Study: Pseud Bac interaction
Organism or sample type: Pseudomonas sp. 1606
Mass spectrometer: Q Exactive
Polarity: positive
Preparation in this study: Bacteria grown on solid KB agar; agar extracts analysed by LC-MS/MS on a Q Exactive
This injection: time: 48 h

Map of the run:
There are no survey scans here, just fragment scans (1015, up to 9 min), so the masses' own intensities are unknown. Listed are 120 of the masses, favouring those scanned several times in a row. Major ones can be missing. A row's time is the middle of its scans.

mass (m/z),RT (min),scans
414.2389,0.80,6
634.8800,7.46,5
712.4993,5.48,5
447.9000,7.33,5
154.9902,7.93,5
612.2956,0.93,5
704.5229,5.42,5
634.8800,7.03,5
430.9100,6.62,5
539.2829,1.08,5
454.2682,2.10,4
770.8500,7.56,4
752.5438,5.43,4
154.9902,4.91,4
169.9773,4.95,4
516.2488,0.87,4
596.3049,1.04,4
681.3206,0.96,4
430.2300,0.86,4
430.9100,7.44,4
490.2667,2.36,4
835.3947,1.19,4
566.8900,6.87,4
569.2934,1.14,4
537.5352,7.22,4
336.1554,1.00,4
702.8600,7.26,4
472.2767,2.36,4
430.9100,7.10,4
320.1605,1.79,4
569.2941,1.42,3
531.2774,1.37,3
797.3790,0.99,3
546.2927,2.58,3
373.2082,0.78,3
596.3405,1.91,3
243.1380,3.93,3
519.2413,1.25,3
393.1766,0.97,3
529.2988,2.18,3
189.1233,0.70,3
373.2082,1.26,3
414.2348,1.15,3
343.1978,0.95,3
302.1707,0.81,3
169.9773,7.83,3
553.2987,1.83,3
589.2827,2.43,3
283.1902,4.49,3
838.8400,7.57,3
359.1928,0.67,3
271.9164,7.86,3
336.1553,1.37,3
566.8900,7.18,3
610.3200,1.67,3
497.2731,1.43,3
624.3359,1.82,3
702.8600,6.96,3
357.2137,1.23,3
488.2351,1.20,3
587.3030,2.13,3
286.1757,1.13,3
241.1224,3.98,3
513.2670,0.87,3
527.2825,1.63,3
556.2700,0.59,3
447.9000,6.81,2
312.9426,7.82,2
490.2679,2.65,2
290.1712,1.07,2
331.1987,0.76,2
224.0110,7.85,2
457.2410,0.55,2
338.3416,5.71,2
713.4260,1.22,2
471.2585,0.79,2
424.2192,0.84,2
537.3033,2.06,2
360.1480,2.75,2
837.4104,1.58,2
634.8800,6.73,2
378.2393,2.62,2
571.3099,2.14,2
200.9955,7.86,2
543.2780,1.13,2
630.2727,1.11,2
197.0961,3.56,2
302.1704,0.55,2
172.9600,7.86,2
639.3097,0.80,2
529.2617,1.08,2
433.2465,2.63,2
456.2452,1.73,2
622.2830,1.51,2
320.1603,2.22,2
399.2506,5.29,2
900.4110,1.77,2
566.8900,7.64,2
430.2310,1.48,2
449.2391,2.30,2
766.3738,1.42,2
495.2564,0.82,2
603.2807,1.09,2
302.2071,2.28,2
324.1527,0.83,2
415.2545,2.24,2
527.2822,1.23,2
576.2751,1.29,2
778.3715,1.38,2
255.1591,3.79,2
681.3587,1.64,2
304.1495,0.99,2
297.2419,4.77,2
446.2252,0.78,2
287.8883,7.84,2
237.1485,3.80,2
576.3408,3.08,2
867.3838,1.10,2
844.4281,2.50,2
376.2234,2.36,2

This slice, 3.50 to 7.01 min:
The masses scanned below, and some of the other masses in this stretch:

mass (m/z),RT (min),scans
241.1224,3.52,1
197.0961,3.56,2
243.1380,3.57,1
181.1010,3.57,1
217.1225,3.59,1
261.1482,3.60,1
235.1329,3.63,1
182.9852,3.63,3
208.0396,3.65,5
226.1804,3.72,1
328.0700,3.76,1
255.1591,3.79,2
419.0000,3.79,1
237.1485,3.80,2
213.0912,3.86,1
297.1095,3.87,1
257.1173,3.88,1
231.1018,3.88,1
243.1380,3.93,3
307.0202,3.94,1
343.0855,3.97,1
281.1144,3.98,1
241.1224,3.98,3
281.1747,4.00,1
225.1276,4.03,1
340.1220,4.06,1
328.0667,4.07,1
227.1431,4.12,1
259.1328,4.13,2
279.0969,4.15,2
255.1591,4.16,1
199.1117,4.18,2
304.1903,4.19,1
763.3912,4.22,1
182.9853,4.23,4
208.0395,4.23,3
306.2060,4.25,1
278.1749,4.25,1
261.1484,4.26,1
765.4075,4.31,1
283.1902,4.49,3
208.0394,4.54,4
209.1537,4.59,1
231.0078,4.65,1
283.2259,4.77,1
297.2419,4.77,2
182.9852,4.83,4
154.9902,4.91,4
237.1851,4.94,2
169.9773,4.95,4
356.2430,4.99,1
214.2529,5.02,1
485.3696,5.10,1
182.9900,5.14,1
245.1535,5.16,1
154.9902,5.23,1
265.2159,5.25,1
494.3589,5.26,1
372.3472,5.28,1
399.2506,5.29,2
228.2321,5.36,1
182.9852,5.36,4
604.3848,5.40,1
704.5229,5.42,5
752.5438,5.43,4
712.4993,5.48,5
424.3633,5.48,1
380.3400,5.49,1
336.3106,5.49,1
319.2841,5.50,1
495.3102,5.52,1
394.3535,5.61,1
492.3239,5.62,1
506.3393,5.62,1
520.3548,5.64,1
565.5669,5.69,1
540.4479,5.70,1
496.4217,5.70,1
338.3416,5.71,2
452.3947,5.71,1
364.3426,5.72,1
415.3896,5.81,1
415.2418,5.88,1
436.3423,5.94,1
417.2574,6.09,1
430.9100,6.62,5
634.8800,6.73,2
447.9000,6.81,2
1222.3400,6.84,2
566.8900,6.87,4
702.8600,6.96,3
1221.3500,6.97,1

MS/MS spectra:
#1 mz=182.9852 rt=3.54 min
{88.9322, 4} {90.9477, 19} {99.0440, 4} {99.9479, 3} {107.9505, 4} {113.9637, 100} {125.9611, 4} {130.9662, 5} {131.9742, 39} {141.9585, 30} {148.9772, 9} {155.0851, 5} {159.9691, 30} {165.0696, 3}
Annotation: Likely inorganic or metal-containing ion. Confidence 0.80.

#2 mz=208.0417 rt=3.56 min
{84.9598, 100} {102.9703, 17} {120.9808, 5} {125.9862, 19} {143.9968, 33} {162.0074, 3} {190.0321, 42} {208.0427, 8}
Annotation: Composition C10H10NO2S+; not identified further. Possibly formed in the source. Much of the strong signal is not assigned to this ion.

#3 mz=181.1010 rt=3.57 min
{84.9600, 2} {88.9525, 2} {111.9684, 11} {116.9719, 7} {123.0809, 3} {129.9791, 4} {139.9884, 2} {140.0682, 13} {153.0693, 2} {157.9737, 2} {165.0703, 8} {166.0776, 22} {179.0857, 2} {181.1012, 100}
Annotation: Best ion formula, uncertain: C14H13+.

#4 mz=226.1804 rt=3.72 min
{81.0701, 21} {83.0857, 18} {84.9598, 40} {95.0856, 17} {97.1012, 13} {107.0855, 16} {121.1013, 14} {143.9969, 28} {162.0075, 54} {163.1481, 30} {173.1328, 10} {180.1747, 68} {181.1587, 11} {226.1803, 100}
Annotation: Best ion formula, uncertain: C13H24NO2+. Confidence 0.80.
Peaks: 81.0701 C6H9+ | 83.0857 C6H11+ | 95.0856 C7H11+ | 97.1012 C7H13+ | 107.0855 C8H11+ | 121.1013 C9H13+ | 163.1481 C12H19+ loss of CH5NO2 | 173.1328 C13H17+ loss of 2 H2O + NH3 | 180.1747 C12H22N+ loss of CH2O2 | 181.1587 C12H21O+ loss of CH3NO | 226.1803 C13H24NO2+ precursor

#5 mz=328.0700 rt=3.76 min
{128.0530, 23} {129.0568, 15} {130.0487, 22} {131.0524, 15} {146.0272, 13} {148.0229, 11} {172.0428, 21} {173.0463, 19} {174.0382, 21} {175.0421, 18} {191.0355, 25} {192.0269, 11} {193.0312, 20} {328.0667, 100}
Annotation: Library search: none. Formula: undetermined.

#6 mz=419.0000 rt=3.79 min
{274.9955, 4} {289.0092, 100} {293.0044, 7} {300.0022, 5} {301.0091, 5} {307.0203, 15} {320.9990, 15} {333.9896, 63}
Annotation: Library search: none. Ranked ion formulas (unconfirmed): C17H11N2O7S2+ 0.28.

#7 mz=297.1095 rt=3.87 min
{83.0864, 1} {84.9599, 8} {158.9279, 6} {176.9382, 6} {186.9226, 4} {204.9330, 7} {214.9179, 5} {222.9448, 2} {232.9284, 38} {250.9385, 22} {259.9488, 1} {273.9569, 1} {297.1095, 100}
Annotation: Composition C16H18NaO4+; not identified further. This ion alone may not settle the call.

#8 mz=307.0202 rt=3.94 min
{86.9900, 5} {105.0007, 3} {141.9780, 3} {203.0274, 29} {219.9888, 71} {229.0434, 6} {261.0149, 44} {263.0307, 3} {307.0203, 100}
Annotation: Tentatively O=C(O)C1CSC(c2csc(-c3ccccc3O)n2)=N1 (C13H10N2O3S2, [M+H]+). Confidence 0.55. Class: Carboxylic acids and derivatives.
Candidates for C13H10N2O3S2 [M+H]+, with the chance of each: O=C(O)C1CSC(c2csc(-c3ccccc3O)n2)=N1, p=0.55 | C=COc1ccc2nc(C3=NC(C(=O)O)CS3)sc2c1, p=0.06 | O=C(O)C1CSC(C=Cc2nc3ccc(O)cc3s2)=N1, p=0.03 | none of these, p=0.36
Peaks: 86.9900 C3H3OS+ | 105.0007 C3H5O2S+ | 141.9780 C5H4NS2+ | 203.0274 C10H7N2OS+ | 219.9888 C10H6NOS2+ loss of C3H5NO2 | 229.0434 C12H9N2OS+ loss of CH2O2S | 261.0149 C12H9N2OS2+ loss of CH2O2 | 263.0307 C12H11N2OS2+ loss of CO2 | 307.0203 C13H11N2O3S2+ precursor

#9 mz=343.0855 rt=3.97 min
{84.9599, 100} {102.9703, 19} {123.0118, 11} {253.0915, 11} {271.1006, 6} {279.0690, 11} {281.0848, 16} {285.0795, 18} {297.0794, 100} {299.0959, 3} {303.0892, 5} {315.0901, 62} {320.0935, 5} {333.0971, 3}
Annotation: Probably not a sample metabolite as such: calcium adduct ion, CaC17H19O5+. Confidence 0.76.

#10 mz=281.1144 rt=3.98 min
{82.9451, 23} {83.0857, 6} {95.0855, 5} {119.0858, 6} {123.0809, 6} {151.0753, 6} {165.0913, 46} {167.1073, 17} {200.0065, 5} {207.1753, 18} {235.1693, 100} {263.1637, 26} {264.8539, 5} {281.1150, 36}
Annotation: Composition C16H18NaO3+; not identified further. This ion alone may not settle the call. Much of the strong signal is not assigned to this ion.

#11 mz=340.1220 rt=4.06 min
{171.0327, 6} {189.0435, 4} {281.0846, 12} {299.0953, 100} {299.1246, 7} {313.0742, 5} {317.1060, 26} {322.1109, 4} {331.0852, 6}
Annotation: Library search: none. Ranked ion formulas (unconfirmed): C16H22NO5S+ 0.52. The first would be C16H21NO5S as [M+H]+. Under C16H22NO5S+: assigned ions: 299.0953 C14H19O5S+, 281.0846 C14H17O4S+, 171.0327 C4H11O5S+.

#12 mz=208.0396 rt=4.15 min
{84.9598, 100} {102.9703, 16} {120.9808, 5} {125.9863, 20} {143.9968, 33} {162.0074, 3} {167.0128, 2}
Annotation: Probably not a sample metabolite as such: calcium adduct ion, CaC7H10N3O2+. Confidence 0.80.

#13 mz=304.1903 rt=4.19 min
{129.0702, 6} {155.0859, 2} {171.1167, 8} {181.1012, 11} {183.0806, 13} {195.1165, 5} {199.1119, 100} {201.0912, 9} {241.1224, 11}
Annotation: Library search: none. Ranked ion formulas (unconfirmed): C18H26NO3+ 0.87. The first would be C18H25NO3 as [M+H]+. Under C18H26NO3+: fragments: 241.1224 C16H17O2+, 201.0912 C13H13O2+, 199.1119 C14H15O+, 195.1165 C15H15+, 171.1167 C13H15+, 129.0702 C10H9+.

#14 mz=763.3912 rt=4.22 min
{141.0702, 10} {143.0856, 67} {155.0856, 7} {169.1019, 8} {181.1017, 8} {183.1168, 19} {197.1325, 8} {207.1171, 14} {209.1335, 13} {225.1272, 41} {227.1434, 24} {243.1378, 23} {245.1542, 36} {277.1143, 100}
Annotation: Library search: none. Formula: undetermined. Low-mass fragments fit 169.1019 C13H13+, 155.0856 C12H11+, 143.0856 C11H11+, 141.0702 C11H9+.

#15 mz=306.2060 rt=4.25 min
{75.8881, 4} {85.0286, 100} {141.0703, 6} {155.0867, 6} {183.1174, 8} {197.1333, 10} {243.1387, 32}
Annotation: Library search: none. Ranked ion formulas (unconfirmed): C18H28NO3+ 0.85. The first would be C18H27NO3 as [M+H]+. Under C18H28NO3+: fragments: 243.1387 C16H19O2+, 197.1333 C15H17+, 141.0703 C11H9+, 85.0286 C4H5O2+.

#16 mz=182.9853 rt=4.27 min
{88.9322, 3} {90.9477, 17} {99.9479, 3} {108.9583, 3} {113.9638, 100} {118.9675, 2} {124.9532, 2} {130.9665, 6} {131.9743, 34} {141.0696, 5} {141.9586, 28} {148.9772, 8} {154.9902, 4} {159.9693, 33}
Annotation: Likely inorganic or metal-containing ion. Confidence 0.80.

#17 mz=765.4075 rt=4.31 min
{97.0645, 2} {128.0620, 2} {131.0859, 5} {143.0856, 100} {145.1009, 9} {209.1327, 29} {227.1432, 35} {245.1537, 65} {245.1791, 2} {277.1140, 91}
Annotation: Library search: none. Formula: undetermined. Low-mass fragments fit 145.1009 C11H13+, 143.0856 C11H11+.

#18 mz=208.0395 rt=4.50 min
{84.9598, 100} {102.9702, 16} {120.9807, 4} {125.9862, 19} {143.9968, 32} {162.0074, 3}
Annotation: Probably not a sample metabolite as such: calcium adduct ion, CaC7H10N3O2+. Confidence 0.80.

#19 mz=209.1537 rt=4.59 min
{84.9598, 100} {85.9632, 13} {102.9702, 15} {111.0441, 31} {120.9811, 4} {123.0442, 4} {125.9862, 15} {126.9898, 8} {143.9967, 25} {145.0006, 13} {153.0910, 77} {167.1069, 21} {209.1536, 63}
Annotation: Likely formula C13H20O2 ([M+H]+, ion C13H21O2+).

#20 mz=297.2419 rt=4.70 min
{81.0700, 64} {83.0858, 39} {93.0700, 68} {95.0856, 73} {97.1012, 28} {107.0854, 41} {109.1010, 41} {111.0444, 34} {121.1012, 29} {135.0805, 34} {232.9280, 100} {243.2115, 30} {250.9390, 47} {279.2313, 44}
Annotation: Composition C18H33O3+; not identified further. Confidence 1.00.
Peaks: 81.0700 C6H9+ | 83.0858 C6H11+ | 93.0700 C7H9+ | 95.0856 C7H11+ | 97.1012 C7H13+ | 107.0854 C8H11+ | 109.1010 C8H13+ | 111.0444 C6H7O2+ | 121.1012 C9H13+ | 135.0805 C9H11O+ | 243.2115 C18H27+ loss of 3 H2O | 279.2313 C18H31O2+ loss of H2O

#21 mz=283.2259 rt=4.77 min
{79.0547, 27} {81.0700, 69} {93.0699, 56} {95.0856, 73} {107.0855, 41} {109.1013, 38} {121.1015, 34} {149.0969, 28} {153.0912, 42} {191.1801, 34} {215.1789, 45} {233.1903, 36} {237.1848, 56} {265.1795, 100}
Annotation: Best ion formula, uncertain: C17H31O3+. Confidence 0.78.
Peaks: 79.0547 C6H7+ | 81.0700 C6H9+ | 93.0699 C7H9+ | 95.0856 C7H11+ | 107.0855 C8H11+ | 109.1013 C8H13+ | 121.1015 C9H13+ | 149.0969 C10H13O+ | 153.0912 C9H13O2+ | 191.1801 C14H23+ loss of C3H8O3 | 215.1789 C16H23+ | 233.1903 C16H25O+ | 237.1848 C15H25O2+ loss of C2H6O

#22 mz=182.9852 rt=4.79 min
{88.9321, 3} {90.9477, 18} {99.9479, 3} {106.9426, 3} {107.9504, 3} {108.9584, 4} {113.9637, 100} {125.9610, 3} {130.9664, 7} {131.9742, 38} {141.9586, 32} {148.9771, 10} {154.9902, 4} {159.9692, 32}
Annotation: Likely inorganic or metal-containing ion. Confidence 0.80.

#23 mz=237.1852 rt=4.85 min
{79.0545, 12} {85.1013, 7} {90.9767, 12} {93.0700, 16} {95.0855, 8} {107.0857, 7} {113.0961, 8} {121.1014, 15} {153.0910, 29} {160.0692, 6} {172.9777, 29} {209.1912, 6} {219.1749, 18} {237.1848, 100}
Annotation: Composition C15H25O2+; not identified further. Confidence 1.00.
Peaks: 79.0545 C6H7+ | 85.1013 C6H13+ | 93.0700 C7H9+ | 95.0855 C7H11+ | 107.0857 C8H11+ | 113.0961 C7H13O+ | 121.1014 C9H13+ | 153.0910 C9H13O2+ loss of C6H12 | 219.1749 C15H23O+ loss of H2O | 237.1848 C15H25O2+ precursor

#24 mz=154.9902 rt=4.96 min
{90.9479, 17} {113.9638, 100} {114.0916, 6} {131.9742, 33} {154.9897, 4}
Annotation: Likely inorganic or metal-containing ion. Confidence 0.80.

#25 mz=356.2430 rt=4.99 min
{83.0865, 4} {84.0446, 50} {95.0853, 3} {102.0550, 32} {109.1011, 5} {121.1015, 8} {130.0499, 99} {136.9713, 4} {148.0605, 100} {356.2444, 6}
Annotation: Tentatively the lipid FA 14:1 amide of glutamic acid (C19H33NO5, [M+H]+). Confidence 0.68.
Peaks: 83.0865 C6H11+ | 84.0446 C4H6NO+ | 102.0550 C4H8NO2+ | 109.1011 C8H13+ | 121.1015 C9H13+ | 130.0499 C5H8NO3+ | 148.0605 C5H10NO4+ | 356.2444 C19H34NO5+ precursor

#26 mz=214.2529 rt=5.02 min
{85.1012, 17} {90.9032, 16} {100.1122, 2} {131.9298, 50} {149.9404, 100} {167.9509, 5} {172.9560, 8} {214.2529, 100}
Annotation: Best ion formula, uncertain: C14H32N+. Much of the strong signal is not assigned to this ion.

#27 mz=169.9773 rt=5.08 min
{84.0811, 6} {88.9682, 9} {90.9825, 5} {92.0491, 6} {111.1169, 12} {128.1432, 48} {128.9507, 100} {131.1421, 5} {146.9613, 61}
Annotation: Likely inorganic or metal-containing ion. Confidence 0.80.

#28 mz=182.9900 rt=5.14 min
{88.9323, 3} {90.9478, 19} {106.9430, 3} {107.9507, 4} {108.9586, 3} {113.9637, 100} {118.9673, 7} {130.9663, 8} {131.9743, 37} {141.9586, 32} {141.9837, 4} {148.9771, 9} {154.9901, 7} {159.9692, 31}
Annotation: Likely inorganic or metal-containing ion. Confidence 0.80.

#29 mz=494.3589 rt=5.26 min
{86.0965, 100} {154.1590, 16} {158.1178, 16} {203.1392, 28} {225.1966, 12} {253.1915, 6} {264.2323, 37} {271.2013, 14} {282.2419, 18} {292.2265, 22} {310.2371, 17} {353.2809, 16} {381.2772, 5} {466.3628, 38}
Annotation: Likely formula C27H47N3O5 ([M+H]+, ion C27H48N3O5+). Confidence 0.81.
Peaks: 86.0965 C5H12N+ | 154.1590 C10H20N+ | 158.1178 C8H16NO2+ | 203.1392 C9H19N2O3+ | 225.1966 C13H25N2O+ | 253.1915 C14H25N2O2+ | 264.2323 C17H30NO+ | 271.2013 C14H27N2O3+ | 282.2419 C17H32NO2+ | 292.2265 C18H30NO2+ | 310.2371 C18H32NO3+ | 353.2809 C20H37N2O3+ | 466.3628 C26H48N3O4+ loss of CO

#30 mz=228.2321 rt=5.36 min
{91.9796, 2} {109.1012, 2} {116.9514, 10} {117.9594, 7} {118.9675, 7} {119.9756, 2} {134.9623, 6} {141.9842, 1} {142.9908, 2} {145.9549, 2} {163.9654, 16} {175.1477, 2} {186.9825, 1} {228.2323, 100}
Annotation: Best ion formula, uncertain: C14H30NO+. This spectrum alone may not be enough to confirm it.

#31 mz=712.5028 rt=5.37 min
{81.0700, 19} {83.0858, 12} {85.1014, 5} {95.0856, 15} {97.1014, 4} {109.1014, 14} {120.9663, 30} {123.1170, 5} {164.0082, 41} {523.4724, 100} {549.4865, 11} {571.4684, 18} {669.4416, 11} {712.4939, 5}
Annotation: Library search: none. Formula: undetermined. Low-mass fragments fit 123.1170 C9H15+, 109.1014 C8H13+, 95.0856 C7H11+, 83.0858 C6H11+, 81.0700 C6H9+.

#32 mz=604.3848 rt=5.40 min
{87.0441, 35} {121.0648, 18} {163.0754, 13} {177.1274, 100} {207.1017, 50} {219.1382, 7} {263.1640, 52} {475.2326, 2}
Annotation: Likely Cc1cc(CCC(=O)OCCOCCOCCOC(=O)CCc2cc(C)c(O)c(C(C)(C)C)c2)cc(C(C)(C)C)c1O (C34H50O8, [M+NH4]+). Confidence 0.85. Class: Benzene and substituted derivatives.
Candidates for C34H50O8 [M+NH4]+, with the chance of each: Cc1cc(CCC(=O)OCCOCCOCCOC(=O)CCc2cc(C)c(O)c(C(C)(C)C)c2)cc(C(C)(C)C)c1O, p=0.85 | none of these, p=0.15
Peaks: 87.0441 C4H7O2+ | 121.0648 C8H9O+ | 163.0754 C10H11O2+ | 177.1274 C12H17O+ | 207.1017 C12H15O3+ | 219.1382 C14H19O2+ | 263.1640 C16H23O3+

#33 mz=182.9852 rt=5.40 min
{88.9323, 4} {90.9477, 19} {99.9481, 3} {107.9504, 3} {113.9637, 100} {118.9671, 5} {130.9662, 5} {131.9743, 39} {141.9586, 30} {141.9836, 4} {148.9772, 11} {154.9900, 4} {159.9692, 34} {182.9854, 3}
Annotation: Likely inorganic or metal-containing ion. Confidence 0.80.

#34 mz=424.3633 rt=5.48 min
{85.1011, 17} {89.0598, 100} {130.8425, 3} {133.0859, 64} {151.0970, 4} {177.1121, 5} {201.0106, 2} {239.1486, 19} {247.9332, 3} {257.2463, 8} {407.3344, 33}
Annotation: [M+NH4]+ of C22H46O6; probably Laureth-5, CCCCCCCCCCCCOCCOCCOCCOCCOCCO or a near isomer. Confidence 0.81. Class: Organooxygen compounds.
Peaks: 85.1011 C6H13+ | 239.1486 C10H23O6+

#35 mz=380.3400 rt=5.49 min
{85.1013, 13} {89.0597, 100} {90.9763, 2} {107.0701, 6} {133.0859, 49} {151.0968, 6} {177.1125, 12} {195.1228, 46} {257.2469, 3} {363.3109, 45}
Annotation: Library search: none. Formula: undetermined. Low-mass fragments fit 151.0968 C6H15O4+, 133.0859 C6H13O3+, 107.0701 C4H11O3+, 89.0597 C4H9O2+, 85.1013 C6H13+. Commonly read as 133.0859 (polyethylene glycol unit), 89.0597 (polyethylene glycol unit), though other structures fit.

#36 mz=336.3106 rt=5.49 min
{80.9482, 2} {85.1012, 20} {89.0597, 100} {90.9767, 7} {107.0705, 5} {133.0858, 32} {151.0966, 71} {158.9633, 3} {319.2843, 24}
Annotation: [M+NH4]+ of C18H38O4; probably Triethylene Glycol Monododecyl Ether, CCCCCCCCCCCCOCCOCCOCCO or a near isomer. Confidence 0.72. Class: Organooxygen compounds.
Peaks: 85.1012 C6H13+ | 107.0705 C4H11O3+ | 151.0966 C6H15O4+ | 319.2843 C18H39O4+ loss of NH3

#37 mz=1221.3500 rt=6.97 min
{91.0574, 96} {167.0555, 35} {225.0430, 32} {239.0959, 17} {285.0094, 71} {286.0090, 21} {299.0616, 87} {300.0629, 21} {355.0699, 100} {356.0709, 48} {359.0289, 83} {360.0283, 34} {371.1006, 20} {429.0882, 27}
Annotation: Likely siloxane background ion. Confidence 0.95.

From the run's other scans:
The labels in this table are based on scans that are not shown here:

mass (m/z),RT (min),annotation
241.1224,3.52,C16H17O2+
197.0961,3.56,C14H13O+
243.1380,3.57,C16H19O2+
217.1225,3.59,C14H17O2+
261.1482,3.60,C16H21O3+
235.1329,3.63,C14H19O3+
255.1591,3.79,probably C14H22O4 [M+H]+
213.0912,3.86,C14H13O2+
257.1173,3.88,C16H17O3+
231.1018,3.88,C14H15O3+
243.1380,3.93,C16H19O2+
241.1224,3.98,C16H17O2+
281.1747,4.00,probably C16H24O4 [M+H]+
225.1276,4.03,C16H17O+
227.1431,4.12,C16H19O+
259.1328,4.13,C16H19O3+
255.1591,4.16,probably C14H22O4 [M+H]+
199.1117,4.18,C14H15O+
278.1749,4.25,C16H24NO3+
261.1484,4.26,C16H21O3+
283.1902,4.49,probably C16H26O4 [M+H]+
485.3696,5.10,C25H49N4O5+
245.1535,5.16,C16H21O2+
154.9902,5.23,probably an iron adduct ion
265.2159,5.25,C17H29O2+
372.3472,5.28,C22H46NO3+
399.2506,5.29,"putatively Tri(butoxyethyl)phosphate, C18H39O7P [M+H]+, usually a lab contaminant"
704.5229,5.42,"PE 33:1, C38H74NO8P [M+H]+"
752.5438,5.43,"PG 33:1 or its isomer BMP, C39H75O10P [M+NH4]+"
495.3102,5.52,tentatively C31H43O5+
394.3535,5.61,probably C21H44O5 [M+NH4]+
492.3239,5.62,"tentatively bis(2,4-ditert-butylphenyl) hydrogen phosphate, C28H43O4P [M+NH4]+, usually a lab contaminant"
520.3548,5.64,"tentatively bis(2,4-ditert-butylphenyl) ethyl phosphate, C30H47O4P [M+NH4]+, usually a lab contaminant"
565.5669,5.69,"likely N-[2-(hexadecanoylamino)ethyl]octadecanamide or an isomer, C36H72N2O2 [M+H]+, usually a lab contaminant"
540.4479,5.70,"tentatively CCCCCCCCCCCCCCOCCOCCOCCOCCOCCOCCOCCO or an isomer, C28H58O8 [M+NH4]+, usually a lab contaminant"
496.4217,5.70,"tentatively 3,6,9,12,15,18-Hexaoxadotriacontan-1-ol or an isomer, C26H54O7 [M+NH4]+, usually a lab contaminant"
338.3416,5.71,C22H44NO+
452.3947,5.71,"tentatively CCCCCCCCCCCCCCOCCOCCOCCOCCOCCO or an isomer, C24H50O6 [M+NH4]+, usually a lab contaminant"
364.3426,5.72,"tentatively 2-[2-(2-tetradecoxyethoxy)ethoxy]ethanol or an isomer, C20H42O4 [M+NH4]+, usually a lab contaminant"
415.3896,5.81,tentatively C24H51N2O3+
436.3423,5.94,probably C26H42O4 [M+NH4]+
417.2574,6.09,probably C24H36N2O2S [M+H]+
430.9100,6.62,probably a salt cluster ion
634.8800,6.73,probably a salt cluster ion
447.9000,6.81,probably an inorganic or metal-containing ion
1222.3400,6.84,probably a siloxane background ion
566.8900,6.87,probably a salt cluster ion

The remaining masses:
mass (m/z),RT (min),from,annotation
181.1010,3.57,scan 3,tentatively C14H13+
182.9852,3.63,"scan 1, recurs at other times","probably an inorganic or metal-containing ion (perhaps background, or a peak's tail)"
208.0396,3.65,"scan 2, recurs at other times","probably C10H10NO2S+ (the spectrum may be mixed) (perhaps background, or a peak's tail)"
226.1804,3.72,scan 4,tentatively C13H24NO2+
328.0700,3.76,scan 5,unknown
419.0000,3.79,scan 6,unknown
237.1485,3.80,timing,probably [M+H-H2O]+ of the molecule that gives 255.1591 (C14H22O4)
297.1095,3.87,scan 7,probably C16H18NaO4+
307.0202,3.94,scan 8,"tentatively O=C(O)C1CSC(c2csc(-c3ccccc3O)n2)=N1, C13H10N2O3S2 [M+H]+"
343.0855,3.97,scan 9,probably a calcium adduct ion
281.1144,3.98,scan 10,probably C16H18NaO3+ (the spectrum may be mixed)
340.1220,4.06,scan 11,unknown
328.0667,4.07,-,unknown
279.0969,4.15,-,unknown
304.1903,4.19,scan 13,unknown
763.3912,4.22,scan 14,unknown
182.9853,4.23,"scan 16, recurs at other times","probably an inorganic or metal-containing ion (perhaps background, or a peak's tail)"
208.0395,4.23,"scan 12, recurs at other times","probably a calcium adduct ion (perhaps background, or a peak's tail)"
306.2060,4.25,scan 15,unknown
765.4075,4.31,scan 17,unknown
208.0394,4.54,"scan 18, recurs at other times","probably a calcium adduct ion (perhaps background, or a peak's tail)"
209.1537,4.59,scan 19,probably C13H20O2 [M+H]+
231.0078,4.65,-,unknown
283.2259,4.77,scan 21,tentatively C17H31O3+
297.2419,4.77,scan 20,C18H33O3+
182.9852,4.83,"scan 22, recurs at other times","probably an inorganic or metal-containing ion (perhaps background, or a peak's tail)"
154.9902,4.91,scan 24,probably an inorganic or metal-containing ion
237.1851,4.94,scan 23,C15H25O2+
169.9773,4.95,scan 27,probably an inorganic or metal-containing ion
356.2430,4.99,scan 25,"tentatively FA 14:1 amide of glutamic acid, C19H33NO5 [M+H]+"
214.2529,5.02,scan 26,tentatively C14H32N+ (the spectrum may be mixed)
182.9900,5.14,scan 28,probably an inorganic or metal-containing ion
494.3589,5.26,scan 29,probably C27H47N3O5 [M+H]+
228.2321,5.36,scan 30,tentatively C14H30NO+
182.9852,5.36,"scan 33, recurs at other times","probably an inorganic or metal-containing ion (perhaps background, or a peak's tail)"
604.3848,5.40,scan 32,"likely Cc1cc(CCC(=O)OCCOCCOCCOC(=O)CCc2cc(C)c(O)c(C(C)(C)C)c2)cc(C(C)(C)C)c1O, C34H50O8 [M+NH4]+, usually a lab contaminant"
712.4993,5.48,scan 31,unknown
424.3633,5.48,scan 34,"likely Laureth-5 or an isomer, C22H46O6 [M+NH4]+, usually a lab contaminant"
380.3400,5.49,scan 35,unknown
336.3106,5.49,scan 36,"likely Triethylene Glycol Monododecyl Ether or an isomer, C18H38O4 [M+NH4]+, usually a lab contaminant"
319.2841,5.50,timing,"probably [M+H]+ of the molecule that gives 336.3106 (likely Triethylene Glycol Monododecyl Ether or an isomer), usually a lab contaminant"
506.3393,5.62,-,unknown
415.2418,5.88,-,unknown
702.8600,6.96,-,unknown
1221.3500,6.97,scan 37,probably a siloxane background ion

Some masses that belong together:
- At 3.79 min, 2 masses probably come from one molecule, C14H22O4: 255.1591 [M+H]+ and 237.1485 [M+H-H2O]+.
- At 5.49 min, 2 masses probably come from one molecule, likely Triethylene Glycol Monododecyl Ether or an isomer (C18H38O4), usually a lab contaminant: 336.3106 [M+NH4]+ and 319.2841 [M+H]+.